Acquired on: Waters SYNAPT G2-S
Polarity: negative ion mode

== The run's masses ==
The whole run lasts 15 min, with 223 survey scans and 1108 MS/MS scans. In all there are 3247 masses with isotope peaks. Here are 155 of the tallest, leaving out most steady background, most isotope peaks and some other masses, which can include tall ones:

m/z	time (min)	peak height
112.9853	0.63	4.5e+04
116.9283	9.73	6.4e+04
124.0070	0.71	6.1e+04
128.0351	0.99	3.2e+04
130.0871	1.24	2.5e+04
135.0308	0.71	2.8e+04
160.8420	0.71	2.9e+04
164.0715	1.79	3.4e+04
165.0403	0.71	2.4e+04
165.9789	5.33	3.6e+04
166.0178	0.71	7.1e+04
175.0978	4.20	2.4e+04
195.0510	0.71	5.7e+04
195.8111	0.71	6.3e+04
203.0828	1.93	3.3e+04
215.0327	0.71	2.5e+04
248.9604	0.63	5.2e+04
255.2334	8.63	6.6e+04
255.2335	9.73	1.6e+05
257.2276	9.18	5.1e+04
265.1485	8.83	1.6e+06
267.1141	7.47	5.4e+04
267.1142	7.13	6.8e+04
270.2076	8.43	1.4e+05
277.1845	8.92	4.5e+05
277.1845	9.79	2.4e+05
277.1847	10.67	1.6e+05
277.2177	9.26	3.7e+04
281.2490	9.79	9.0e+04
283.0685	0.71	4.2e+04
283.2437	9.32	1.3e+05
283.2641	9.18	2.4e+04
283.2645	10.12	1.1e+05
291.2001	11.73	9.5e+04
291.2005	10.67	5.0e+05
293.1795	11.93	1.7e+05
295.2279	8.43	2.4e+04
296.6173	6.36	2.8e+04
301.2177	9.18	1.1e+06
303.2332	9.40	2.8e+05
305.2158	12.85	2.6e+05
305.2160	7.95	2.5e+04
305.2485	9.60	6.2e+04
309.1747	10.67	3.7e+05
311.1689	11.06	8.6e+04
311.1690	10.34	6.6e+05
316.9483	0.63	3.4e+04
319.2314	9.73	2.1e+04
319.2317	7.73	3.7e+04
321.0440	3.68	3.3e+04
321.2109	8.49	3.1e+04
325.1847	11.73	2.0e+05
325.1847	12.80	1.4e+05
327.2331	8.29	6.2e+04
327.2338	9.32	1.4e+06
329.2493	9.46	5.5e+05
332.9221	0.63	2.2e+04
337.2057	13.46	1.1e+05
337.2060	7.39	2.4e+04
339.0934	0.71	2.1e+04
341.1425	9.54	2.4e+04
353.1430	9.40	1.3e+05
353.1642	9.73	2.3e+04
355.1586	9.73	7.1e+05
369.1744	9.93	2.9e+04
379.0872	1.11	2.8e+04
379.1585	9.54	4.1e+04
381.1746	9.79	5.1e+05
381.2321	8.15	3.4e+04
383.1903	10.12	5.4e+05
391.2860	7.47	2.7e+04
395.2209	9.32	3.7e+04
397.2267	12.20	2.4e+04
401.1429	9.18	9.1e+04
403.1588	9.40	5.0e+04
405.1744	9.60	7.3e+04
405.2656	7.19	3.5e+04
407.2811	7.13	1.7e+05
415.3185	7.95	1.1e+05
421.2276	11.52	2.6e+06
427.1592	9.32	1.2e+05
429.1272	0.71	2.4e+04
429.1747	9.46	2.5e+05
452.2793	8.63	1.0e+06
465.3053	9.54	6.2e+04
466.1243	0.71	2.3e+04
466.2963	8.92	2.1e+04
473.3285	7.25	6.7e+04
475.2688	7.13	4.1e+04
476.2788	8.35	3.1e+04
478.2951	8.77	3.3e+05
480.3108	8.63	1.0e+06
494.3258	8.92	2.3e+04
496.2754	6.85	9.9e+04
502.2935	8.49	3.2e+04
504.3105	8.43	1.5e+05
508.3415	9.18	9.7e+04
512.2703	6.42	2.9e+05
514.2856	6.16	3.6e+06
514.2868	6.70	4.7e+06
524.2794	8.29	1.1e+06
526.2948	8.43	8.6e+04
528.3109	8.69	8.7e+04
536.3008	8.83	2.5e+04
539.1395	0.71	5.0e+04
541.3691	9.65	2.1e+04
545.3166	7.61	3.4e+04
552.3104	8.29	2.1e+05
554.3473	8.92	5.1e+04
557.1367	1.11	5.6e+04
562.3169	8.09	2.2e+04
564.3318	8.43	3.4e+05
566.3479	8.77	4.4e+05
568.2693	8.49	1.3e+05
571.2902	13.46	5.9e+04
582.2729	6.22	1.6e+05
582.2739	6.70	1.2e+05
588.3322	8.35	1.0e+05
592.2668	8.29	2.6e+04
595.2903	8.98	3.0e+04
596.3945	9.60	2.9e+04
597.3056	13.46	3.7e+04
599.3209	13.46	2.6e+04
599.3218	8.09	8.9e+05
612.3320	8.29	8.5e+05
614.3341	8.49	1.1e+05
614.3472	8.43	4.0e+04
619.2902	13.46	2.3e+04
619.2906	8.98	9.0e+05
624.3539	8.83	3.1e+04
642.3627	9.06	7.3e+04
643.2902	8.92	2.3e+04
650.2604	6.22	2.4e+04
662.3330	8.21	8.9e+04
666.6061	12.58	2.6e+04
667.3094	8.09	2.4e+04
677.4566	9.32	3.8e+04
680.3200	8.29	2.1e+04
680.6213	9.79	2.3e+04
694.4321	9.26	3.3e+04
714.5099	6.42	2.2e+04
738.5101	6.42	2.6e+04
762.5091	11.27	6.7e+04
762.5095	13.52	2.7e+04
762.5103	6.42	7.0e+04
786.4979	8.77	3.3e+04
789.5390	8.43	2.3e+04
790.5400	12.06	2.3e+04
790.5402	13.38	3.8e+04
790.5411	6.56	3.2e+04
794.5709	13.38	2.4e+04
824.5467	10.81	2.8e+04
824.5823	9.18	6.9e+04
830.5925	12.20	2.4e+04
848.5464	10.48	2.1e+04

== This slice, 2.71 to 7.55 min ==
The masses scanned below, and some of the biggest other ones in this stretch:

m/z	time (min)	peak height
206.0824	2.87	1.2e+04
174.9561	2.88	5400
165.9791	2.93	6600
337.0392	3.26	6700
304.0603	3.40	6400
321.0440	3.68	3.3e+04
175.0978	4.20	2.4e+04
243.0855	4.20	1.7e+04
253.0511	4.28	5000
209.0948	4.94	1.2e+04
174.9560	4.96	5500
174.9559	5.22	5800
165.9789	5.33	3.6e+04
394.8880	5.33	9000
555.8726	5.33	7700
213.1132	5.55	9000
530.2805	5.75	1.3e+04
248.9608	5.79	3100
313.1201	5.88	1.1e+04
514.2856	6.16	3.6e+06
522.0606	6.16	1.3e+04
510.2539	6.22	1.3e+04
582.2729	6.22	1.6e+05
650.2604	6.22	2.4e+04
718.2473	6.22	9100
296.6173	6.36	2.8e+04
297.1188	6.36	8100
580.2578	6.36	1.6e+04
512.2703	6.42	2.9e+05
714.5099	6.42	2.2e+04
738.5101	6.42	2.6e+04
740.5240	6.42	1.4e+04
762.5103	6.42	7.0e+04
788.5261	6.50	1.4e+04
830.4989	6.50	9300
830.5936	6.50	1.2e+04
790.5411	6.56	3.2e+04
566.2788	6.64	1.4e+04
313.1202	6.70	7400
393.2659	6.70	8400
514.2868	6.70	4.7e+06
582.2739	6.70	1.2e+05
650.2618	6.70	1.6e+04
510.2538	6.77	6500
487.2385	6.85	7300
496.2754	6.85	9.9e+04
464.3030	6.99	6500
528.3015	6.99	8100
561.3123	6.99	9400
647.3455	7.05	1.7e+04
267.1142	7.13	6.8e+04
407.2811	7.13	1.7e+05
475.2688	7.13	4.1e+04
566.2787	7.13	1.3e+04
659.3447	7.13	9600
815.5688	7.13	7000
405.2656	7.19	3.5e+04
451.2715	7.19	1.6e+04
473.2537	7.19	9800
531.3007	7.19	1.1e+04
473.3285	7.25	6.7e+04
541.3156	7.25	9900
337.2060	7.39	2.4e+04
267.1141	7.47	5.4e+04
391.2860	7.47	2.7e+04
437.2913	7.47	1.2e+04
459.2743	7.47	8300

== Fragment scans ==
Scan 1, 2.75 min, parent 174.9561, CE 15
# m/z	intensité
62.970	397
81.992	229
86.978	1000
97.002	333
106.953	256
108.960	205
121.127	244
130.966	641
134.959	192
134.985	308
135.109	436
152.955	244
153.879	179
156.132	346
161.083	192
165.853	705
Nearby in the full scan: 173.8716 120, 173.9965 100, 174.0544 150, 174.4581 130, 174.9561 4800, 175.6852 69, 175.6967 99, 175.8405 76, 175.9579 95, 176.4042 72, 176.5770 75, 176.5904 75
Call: Losses from the precursor: CO2 to 130.966.

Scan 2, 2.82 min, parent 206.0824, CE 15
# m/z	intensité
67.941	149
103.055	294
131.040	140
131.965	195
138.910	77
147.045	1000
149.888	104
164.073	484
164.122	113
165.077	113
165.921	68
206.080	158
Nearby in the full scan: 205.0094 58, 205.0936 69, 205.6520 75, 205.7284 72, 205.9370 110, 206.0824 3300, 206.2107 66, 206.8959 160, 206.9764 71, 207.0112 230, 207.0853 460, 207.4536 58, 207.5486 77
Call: C11H12NO3-; most likely C11H13NO3 as [M-H]-. No structure assigned. (p = 0.98). Likely class: Carboxylic acids and derivatives.
Annotated peaks: 164.073: C9H10NO2- (C2H2O lost) | 147.045: C9H7O2- (C2H5NO lost) | 103.055: C8H7-
Chance of each structure for C11H13NO3 [M-H]-: N-acetylphenylalanine, CC(=O)NC(Cc1ccccc1)C(=O)O (0.48) | none of these (0.52)

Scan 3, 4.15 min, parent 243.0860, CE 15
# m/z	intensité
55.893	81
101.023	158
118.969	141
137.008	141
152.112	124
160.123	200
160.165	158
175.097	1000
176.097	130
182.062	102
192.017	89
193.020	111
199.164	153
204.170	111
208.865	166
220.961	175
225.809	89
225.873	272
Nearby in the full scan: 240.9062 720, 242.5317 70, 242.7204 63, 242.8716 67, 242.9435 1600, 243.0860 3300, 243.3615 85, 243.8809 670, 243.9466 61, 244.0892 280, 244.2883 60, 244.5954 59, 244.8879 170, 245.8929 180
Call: Tentative composition C9H16NaO6-. Another ion of the same compound would help confirm this. Much of the strong signal is not assigned to this ion.

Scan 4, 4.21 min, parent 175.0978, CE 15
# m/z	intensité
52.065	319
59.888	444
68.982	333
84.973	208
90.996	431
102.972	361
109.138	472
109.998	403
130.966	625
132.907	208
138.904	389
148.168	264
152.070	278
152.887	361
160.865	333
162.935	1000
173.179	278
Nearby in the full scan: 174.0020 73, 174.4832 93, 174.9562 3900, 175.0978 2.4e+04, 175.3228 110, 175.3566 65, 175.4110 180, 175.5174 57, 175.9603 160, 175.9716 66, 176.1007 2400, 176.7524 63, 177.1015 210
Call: Tentative composition C8H15O4-. Much of the strong signal is not assigned to this ion.

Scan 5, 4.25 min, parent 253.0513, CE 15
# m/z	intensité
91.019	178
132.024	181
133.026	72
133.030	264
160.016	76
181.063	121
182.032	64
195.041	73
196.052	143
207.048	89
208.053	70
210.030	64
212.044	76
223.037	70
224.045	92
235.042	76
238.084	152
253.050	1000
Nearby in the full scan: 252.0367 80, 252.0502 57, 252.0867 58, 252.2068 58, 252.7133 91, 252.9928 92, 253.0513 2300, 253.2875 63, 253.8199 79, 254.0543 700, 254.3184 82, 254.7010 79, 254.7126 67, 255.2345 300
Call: The ion is C15H9O4-.

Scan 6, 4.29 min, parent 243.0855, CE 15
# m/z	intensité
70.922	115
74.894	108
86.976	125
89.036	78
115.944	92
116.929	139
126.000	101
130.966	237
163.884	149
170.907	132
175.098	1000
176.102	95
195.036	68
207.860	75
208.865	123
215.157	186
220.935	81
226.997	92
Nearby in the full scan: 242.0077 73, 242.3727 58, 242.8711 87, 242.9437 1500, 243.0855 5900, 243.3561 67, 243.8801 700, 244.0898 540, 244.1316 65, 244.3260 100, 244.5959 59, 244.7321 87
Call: Tentative composition C9H16NaO6-. Another ion of the same compound would help confirm this. Much of the strong signal is not assigned to this ion.

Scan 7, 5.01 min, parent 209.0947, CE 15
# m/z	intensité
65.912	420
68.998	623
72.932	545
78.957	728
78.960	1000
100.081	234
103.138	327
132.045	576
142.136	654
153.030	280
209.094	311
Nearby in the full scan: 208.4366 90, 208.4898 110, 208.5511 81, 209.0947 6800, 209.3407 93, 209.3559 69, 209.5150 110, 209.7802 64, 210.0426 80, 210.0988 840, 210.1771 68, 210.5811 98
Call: Tentative composition C8H18O4P-. This scan alone may not settle the call. Much of the strong signal is not assigned to this ion.

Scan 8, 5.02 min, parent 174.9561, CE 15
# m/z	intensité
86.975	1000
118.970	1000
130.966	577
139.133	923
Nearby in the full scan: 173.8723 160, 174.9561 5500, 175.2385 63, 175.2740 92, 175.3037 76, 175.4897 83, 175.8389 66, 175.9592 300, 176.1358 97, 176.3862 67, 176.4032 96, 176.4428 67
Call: Reads as inorganic or metal-containing ion. This scan alone may not settle the call. (p = 0.78)

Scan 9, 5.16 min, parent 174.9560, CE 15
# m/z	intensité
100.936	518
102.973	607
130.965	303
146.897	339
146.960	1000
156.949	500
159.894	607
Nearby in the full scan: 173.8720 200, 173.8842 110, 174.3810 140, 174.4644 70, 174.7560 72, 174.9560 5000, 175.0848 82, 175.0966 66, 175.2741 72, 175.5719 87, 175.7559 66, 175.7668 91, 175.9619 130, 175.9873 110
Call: Reads as inorganic or metal-containing ion. This scan alone may not settle the call. (p = 0.78)

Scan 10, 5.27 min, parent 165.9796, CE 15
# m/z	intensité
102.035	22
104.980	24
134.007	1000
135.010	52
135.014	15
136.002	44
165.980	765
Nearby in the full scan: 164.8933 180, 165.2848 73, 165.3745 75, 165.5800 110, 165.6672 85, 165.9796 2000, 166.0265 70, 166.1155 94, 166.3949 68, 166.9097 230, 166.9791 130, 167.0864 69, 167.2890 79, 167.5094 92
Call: Likely 2-Mercaptobenzothiazole, Sc1nc2ccccc2s1 (C7H5NS2, [M-H]-). (p = 0.86). Likely class: Benzothiazoles.
Annotated peaks: 165.980: C7H4NS2- (precursor) | 134.007: C7H4NS- (S lost)
Chance of each structure for C7H5NS2 [M-H]-: 2-Mercaptobenzothiazole, Sc1nc2ccccc2s1 (0.86) | 1,2-benzodithiol-3-imine, N=c1ssc2ccccc12 (0.06) | none of these (0.08)

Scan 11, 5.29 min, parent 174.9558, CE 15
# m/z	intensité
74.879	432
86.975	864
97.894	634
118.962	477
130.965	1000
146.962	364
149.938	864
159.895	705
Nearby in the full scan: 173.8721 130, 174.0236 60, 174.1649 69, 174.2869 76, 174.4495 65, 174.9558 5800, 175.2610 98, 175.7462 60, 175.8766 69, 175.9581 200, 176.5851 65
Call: Reads as inorganic or metal-containing ion. This scan alone may not settle the call. (p = 0.78)

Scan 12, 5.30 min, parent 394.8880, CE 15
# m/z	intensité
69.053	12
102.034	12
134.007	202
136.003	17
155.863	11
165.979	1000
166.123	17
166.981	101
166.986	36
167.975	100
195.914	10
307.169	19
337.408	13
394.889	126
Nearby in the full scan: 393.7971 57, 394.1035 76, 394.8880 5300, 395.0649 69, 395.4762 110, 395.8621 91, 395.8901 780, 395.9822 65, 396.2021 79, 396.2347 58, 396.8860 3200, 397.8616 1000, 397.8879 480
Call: Reads as inorganic or metal-containing ion. (p = 0.80)

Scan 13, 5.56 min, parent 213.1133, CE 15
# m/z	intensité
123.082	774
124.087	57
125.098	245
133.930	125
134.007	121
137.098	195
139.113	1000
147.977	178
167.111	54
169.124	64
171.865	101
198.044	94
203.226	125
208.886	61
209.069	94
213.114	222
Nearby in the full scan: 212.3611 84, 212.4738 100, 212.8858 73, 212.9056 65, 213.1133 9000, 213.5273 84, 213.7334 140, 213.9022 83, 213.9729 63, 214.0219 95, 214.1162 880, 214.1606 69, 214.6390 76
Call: The ion is C11H17O4-. (p = 0.97).
Annotated peaks: 213.114: C11H17O4- (precursor) | 169.124: C10H17O2- (CO2 lost) | 139.113: C9H15O- (C2H2O3 lost) | 137.098: C9H13O- (C2H4O3 lost) | 125.098: C8H13O- (C3H4O3 lost) | 123.082: C8H11O- (C3H6O3 lost)

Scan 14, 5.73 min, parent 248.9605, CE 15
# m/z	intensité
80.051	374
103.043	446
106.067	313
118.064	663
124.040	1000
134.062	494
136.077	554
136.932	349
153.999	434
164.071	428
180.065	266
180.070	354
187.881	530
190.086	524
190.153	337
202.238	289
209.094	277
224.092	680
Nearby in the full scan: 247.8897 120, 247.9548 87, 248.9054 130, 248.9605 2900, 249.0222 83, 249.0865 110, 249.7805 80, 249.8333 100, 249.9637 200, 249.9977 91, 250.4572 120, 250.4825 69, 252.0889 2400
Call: Unknown.

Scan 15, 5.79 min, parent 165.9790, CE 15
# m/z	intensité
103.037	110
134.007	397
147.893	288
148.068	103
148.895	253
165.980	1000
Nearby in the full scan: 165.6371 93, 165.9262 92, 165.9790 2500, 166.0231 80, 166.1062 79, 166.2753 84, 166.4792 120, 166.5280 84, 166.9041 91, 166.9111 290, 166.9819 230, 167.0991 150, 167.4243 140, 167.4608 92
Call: Tentatively 2-Mercaptobenzothiazole, Sc1nc2ccccc2s1 (C7H5NS2, [M-H]-).

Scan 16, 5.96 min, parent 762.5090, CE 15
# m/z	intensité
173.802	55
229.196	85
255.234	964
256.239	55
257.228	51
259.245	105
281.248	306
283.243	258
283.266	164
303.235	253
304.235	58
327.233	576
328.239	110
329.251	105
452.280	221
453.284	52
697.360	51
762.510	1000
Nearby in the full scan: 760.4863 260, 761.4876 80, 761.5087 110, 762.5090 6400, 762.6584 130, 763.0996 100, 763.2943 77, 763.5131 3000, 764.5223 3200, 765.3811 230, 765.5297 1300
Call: C43H73NO8P-; most likely C43H74NO8P as [M-H]-. No structure assigned. (p = 0.96). Likely class: Glycerophospholipids.
Annotated peaks: 762.510: C43H73NO8P- (precursor) | 327.233: C22H31O2- | 283.243: C21H31- | 281.248: C18H33O2- | 257.228: C19H29- | 255.234: C16H31O2- | 229.196: C17H25-

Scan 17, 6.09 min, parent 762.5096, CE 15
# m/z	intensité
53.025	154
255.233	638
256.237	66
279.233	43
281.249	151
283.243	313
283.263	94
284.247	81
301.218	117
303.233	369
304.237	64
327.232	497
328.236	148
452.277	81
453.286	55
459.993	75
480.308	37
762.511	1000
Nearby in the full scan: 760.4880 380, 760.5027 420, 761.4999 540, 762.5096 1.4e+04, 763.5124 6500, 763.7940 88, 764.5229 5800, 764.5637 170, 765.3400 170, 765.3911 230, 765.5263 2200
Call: [M-H]- of PE 16:0_22:6, C43H74NO8P (rule-based lipid annotation).
Annotated peaks: 762.511: C43H73NO8P- (precursor) | 480.308: C23H47NO7P- | 452.277: C21H43NO7P- | 327.232: C22H31O2- | 303.233: C20H31O2- | 301.218: C20H29O2- | 283.243: C21H31- | 281.249: C18H33O2- | 279.233: C18H31O2- | 255.233: C16H31O2-

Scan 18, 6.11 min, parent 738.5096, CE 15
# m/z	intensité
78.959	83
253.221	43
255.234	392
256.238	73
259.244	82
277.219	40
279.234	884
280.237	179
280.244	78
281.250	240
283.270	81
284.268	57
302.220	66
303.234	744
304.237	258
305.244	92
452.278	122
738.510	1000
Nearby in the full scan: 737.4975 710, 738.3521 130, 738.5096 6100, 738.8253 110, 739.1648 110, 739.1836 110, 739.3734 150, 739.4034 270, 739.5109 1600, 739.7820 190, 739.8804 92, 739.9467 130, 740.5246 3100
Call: [M-H]- of PE 36:4, C41H74NO8P (rule-based lipid annotation).
Annotated peaks: 738.510: C41H73NO8P- (precursor) | 452.278: C21H43NO7P- | 303.234: C20H31O2- | 281.250: C18H33O2- | 279.234: C18H31O2- | 259.244: C19H31- | 78.959: O3P-

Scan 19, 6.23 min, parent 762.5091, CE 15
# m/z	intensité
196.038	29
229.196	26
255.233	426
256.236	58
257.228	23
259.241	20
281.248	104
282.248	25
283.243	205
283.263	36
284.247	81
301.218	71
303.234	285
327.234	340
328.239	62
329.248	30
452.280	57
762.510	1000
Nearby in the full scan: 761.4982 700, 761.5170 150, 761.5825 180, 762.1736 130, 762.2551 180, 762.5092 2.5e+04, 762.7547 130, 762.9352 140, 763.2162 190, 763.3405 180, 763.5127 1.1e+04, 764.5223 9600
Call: PE 16:0_22:6, C43H74NO8P, [M-H]-; phosphatidylethanolamine by its class-specific fragments.
Annotated peaks: 762.510: C43H73NO8P- (precursor) | 452.280: C28H38NO4- | 329.248: C22H33O2- | 327.234: C22H31O2- | 303.234: C20H31O2- | 301.218: C20H29O2- | 283.243: C21H31- | 281.248: C18H33O2- | 257.228: C19H29- | 255.233: C16H31O2- | 229.196: C17H25- | 196.038: C5H11NO5P-

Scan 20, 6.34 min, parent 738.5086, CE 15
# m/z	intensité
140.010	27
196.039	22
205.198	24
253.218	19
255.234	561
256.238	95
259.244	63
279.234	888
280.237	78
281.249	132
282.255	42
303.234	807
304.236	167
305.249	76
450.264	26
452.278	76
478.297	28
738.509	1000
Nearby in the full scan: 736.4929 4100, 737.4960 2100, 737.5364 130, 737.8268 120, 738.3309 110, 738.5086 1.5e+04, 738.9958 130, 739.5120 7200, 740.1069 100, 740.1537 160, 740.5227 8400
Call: [M-H]- of PE 36:4, C41H74NO8P (rule-based lipid annotation).
Annotated peaks: 738.509: C41H73NO8P- (precursor) | 452.278: C21H43NO7P- | 305.249: C20H33O2- | 303.234: C20H31O2- | 281.249: C18H33O2- | 279.234: C18H31O2- | 259.244: C19H31-

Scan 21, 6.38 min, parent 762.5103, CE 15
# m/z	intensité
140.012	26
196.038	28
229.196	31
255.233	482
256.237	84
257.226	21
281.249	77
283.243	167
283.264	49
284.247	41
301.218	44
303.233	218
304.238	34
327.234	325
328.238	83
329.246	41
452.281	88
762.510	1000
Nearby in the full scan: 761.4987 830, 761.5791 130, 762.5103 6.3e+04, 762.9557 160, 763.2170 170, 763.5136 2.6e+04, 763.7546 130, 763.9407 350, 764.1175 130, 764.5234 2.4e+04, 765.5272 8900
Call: The fragments point to phosphatidylethanolamine: PE 16:0_22:6, C43H74NO8P, [M-H]-.
Annotated peaks: 762.510: C43H73NO8P- (precursor) | 452.281: C28H38NO4- | 327.234: C22H31O2- | 303.233: C20H31O2- | 301.218: C20H29O2- | 283.264: C18H35O2- | 283.243: C21H31- | 281.249: C18H33O2- | 255.233: C16H31O2- | 229.196: C17H25- | 196.038: C5H11NO5P- | 140.012: C2H7NO4P-

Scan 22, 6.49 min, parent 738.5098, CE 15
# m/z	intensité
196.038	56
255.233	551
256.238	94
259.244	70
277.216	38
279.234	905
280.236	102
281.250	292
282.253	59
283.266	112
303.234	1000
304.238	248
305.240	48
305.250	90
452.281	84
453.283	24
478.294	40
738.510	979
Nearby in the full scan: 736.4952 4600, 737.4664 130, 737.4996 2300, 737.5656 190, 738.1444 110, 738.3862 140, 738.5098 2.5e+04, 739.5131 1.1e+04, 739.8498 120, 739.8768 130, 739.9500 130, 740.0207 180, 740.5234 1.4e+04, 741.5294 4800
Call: PE 36:4, C41H74NO8P, [M-H]-; phosphatidylethanolamine by its class-specific fragments. Only the total of carbons and double bonds is known.
Annotated peaks: 738.510: C41H73NO8P- (precursor) | 478.294: C23H45NO7P- | 305.250: C20H33O2- | 303.234: C20H31O2- | 281.250: C18H33O2- | 279.234: C18H31O2- | 259.244: C19H31- | 255.233: C16H31O2- | 196.038: C5H11NO5P-

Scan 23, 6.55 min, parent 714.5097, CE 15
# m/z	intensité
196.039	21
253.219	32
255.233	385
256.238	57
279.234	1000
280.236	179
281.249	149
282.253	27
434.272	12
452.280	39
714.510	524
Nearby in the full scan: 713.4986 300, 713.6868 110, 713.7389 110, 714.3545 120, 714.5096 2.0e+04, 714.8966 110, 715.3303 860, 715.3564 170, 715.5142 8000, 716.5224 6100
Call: [M-H]- of PE 16:0_18:2, C39H74NO8P (rule-based lipid annotation). Double-bond positions are not determined.
Annotated peaks: 714.510: C39H73NO8P- (precursor) | 281.249: C18H33O2- | 279.234: C18H31O2- | 255.233: C16H31O2-

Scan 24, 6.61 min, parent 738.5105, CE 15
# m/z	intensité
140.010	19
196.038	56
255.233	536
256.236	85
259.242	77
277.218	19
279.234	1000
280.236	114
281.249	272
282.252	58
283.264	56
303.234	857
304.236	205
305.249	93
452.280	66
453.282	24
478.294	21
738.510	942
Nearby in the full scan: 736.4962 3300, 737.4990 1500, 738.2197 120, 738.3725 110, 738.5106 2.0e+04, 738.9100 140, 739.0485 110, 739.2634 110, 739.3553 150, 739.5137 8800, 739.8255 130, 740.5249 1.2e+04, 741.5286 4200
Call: PE 36:4, C41H74NO8P, [M-H]-; phosphatidylethanolamine by its class-specific fragments. Only the total of carbons and double bonds is known.
Annotated peaks: 738.510: C41H73NO8P- (precursor) | 452.280: C21H43NO7P- | 305.249: C20H33O2- | 303.234: C20H31O2- | 283.264: C18H35O2- | 281.249: C18H33O2- | 279.234: C18H31O2- | 255.233: C16H31O2- | 196.038: C5H11NO5P-

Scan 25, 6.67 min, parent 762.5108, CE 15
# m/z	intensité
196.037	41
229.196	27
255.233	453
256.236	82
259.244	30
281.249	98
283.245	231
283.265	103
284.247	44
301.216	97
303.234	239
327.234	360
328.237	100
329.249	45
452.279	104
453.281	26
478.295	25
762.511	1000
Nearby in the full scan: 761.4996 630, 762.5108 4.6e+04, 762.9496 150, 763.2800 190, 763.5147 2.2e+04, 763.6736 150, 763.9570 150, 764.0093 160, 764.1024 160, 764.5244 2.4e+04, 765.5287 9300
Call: Level 3: PE 16:0_22:6 | C43H74NO8P | [M-H]-. Chain lengths come from the fragments; sn-positions and double-bond positions are open.
Annotated peaks: 762.511: C43H73NO8P- (precursor) | 478.295: C23H45NO7P- | 329.249: C22H33O2- | 327.234: C22H31O2- | 303.234: C20H31O2- | 301.216: C20H29O2- | 283.265: C18H35O2- | 281.249: C18H33O2- | 259.244: C19H31- | 255.233: C16H31O2- | 229.196: C17H25-

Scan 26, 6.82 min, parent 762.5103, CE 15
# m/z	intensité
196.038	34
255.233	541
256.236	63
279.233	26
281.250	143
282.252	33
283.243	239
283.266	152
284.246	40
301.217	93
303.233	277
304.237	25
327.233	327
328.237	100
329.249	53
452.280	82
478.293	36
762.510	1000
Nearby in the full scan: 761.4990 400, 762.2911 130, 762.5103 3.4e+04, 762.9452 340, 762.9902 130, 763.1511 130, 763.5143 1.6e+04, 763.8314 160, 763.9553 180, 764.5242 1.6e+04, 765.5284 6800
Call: Fragments are those of a phosphatidylethanolamine. Mass fits PE 16:0_22:6, C43H74NO8P, as [M-H]-.
Annotated peaks: 762.510: C43H73NO8P- (precursor) | 478.293: C23H45NO7P- | 329.249: C22H33O2- | 327.233: C22H31O2- | 303.233: C20H31O2- | 301.217: C20H29O2- | 283.243: C21H31- | 279.233: C18H31O2- | 255.233: C16H31O2- | 196.038: C5H11NO5P-

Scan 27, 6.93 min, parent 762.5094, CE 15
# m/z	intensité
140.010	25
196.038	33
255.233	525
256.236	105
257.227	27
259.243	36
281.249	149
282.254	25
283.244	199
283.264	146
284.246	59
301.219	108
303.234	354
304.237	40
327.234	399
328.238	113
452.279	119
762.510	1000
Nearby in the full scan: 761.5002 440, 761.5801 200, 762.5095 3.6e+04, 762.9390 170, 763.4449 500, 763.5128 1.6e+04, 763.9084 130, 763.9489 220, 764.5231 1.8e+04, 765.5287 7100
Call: phosphatidylethanolamine; PE 16:0_22:6; C43H74NO8P; [M-H]-. Double-bond positions are not determined.
Annotated peaks: 762.510: C43H73NO8P- (precursor) | 452.279: C21H43NO7P- | 327.234: C22H31O2- | 303.234: C20H31O2- | 283.264: C18H35O2- | 283.244: C21H31- | 281.249: C18H33O2- | 259.243: C19H31- | 257.227: C19H29- | 255.233: C16H31O2- | 196.038: C5H11NO5P-

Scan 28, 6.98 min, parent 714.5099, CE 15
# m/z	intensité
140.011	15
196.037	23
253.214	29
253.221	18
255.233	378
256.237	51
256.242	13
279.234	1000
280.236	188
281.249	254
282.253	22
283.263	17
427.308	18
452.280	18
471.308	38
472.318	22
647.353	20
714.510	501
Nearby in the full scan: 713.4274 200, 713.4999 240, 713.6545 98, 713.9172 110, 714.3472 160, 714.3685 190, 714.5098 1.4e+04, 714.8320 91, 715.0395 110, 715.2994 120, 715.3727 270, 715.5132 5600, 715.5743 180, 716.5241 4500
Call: phosphatidylethanolamine; PE 16:0_18:2; C39H74NO8P; [M-H]-.
Annotated peaks: 714.510: C39H73NO8P- (precursor) | 281.249: C18H33O2- | 279.234: C18H31O2- | 255.233: C16H31O2-

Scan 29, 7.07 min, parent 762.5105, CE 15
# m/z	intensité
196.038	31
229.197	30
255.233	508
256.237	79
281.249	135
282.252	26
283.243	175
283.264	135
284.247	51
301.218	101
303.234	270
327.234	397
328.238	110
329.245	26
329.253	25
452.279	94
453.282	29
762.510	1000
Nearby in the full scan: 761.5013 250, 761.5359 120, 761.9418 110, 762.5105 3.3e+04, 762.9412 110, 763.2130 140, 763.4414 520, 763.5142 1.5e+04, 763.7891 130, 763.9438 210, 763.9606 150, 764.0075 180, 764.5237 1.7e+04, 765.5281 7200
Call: [M-H]- of PE 16:0_22:6, C43H74NO8P (rule-based lipid annotation). Double-bond positions are not determined.
Annotated peaks: 762.510: C43H73NO8P- (precursor) | 327.234: C22H31O2- | 303.234: C20H31O2- | 301.218: C20H29O2- | 283.264: C18H35O2- | 283.243: C21H31- | 281.249: C18H33O2- | 255.233: C16H31O2- | 229.197: C17H25- | 196.038: C5H11NO5P-

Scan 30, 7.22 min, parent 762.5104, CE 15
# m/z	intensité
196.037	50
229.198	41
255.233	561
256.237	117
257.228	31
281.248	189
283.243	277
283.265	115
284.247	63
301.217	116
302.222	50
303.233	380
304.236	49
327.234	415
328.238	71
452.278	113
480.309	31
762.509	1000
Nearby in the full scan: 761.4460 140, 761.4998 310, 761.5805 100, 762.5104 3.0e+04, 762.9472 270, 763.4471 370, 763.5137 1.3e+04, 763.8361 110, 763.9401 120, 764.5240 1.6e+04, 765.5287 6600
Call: PE 16:0_22:6, C43H74NO8P, [M-H]-; phosphatidylethanolamine by its class-specific fragments. Double-bond positions are not determined.
Annotated peaks: 762.509: C43H73NO8P- (precursor) | 480.309: C23H47NO7P- | 452.278: C21H43NO7P- | 327.234: C22H31O2- | 303.233: C20H31O2- | 301.217: C20H29O2- | 283.265: C18H35O2- | 283.243: C21H31- | 281.248: C18H33O2- | 257.228: C19H29- | 255.233: C16H31O2-

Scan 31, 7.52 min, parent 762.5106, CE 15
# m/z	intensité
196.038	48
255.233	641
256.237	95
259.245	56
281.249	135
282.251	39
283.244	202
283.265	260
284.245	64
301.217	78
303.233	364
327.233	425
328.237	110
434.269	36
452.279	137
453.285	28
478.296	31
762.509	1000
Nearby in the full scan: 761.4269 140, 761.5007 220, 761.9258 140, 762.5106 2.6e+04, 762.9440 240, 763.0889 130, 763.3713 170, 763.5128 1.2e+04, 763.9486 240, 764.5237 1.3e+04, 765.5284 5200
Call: Level 3: PE 16:0_22:6 | C43H74NO8P | [M-H]-.
Annotated peaks: 762.509: C43H73NO8P- (precursor) | 478.296: C23H45NO7P- | 434.269: C21H41NO6P- | 327.233: C22H31O2- | 303.233: C20H31O2- | 301.217: C20H29O2- | 283.265: C18H35O2- | 283.244: C21H31- | 281.249: C18H33O2- | 255.233: C16H31O2- | 196.038: C5H11NO5P-

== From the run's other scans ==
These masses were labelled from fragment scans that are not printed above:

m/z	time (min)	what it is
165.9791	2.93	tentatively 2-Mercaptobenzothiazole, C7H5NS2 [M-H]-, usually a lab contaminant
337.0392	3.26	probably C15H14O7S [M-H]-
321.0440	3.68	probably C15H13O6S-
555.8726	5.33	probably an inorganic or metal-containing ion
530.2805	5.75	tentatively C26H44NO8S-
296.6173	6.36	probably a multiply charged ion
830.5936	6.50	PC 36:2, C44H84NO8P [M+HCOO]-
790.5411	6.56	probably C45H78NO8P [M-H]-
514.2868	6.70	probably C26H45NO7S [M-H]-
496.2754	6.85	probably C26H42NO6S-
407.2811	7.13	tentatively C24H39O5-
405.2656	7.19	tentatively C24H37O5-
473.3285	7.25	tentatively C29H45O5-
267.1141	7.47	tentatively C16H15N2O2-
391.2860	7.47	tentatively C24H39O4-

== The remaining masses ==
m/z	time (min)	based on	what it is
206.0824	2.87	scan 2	probably C11H13NO3 [M-H]-
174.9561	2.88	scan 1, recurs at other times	no label (perhaps background, or a peak's tail)
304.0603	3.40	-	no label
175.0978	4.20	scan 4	tentatively C8H15O4- (the spectrum may be mixed)
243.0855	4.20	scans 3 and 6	tentatively C9H16NaO6- (the spectrum may be mixed)
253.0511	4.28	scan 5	probably C15H9O4-
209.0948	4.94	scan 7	tentatively C8H18O4P- (the spectrum may be mixed)
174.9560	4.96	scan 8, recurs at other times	probably an inorganic or metal-containing ion (perhaps background, or a peak's tail)
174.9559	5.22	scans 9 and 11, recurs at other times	probably an inorganic or metal-containing ion (perhaps background, or a peak's tail)
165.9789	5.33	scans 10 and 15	likely 2-Mercaptobenzothiazole, C7H5NS2 [M-H]-, usually a lab contaminant
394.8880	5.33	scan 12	probably an inorganic or metal-containing ion
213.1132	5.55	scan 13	C11H17O4-
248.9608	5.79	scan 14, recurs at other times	no label (perhaps background, or a peak's tail)
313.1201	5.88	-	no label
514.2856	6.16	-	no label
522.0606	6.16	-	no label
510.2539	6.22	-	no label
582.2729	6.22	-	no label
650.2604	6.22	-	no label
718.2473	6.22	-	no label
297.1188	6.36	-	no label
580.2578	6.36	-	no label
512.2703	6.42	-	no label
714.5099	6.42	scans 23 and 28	PE 16:0_18:2, C39H74NO8P [M-H]-
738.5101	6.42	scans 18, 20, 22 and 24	PE 36:4, C41H74NO8P [M-H]-
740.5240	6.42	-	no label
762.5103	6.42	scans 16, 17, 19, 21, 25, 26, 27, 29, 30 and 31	PE 16:0_22:6, C43H74NO8P [M-H]-
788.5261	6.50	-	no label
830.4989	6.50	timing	probably [M-H+HCOONa]- of the molecule that gives 762.5103 (PE 16:0_22:6)
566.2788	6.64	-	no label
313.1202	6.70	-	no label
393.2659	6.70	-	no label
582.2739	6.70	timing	probably [M-H+HCOONa]- of the molecule that gives 514.2868 (C26H45NO7S)
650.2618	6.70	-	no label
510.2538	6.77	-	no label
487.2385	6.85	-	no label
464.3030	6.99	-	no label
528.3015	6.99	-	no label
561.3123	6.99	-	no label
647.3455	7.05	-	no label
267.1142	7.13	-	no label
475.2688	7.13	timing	probably [M-H+HCOONa]- of the molecule that gives 407.2811 (tentatively C24H40O5)
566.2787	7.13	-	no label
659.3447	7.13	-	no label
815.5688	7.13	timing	probably [2M-H]- of the molecule that gives 407.2811 (tentatively C24H40O5)
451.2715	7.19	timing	probably [M+HCOO]- of the molecule that gives 405.2656 (tentatively C24H38O5)
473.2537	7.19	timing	probably [M-H+HCOONa]- of the molecule that gives 405.2656 (tentatively C24H38O5)
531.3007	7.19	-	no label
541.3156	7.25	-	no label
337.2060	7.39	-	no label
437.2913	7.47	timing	probably [M+HCOO]- of the molecule that gives 391.2860 (tentatively C24H40O4)
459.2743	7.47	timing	probably [M-H+HCOONa]- of the molecule that gives 391.2860 (tentatively C24H40O4)

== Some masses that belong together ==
- At 6.42 min, 2 masses probably come from one molecule, PE 16:0_22:6 (C43H74NO8P): 762.5103 [M-H]- and 830.4989 [M-H+HCOONa]-.
- At 6.70 min, 2 masses probably come from one molecule, C26H45NO7S: 514.2868 [M-H]- and 582.2739 [M-H+HCOONa]-.
- At 7.13 min, 3 masses probably come from one molecule, C24H40O5: 407.2811 [M-H]-, 475.2688 [M-H+HCOONa]- and 815.5688 [2M-H]-.
- At 7.19 min, 3 masses probably come from one molecule, C24H38O5: 405.2656 [M-H]-, 451.2715 [M+HCOO]- and 473.2537 [M-H+HCOONa]-.
- At 7.47 min, 3 masses probably come from one molecule, C24H40O4: 391.2860 [M-H]-, 437.2913 [M+HCOO]- and 459.2743 [M-H+HCOONa]-.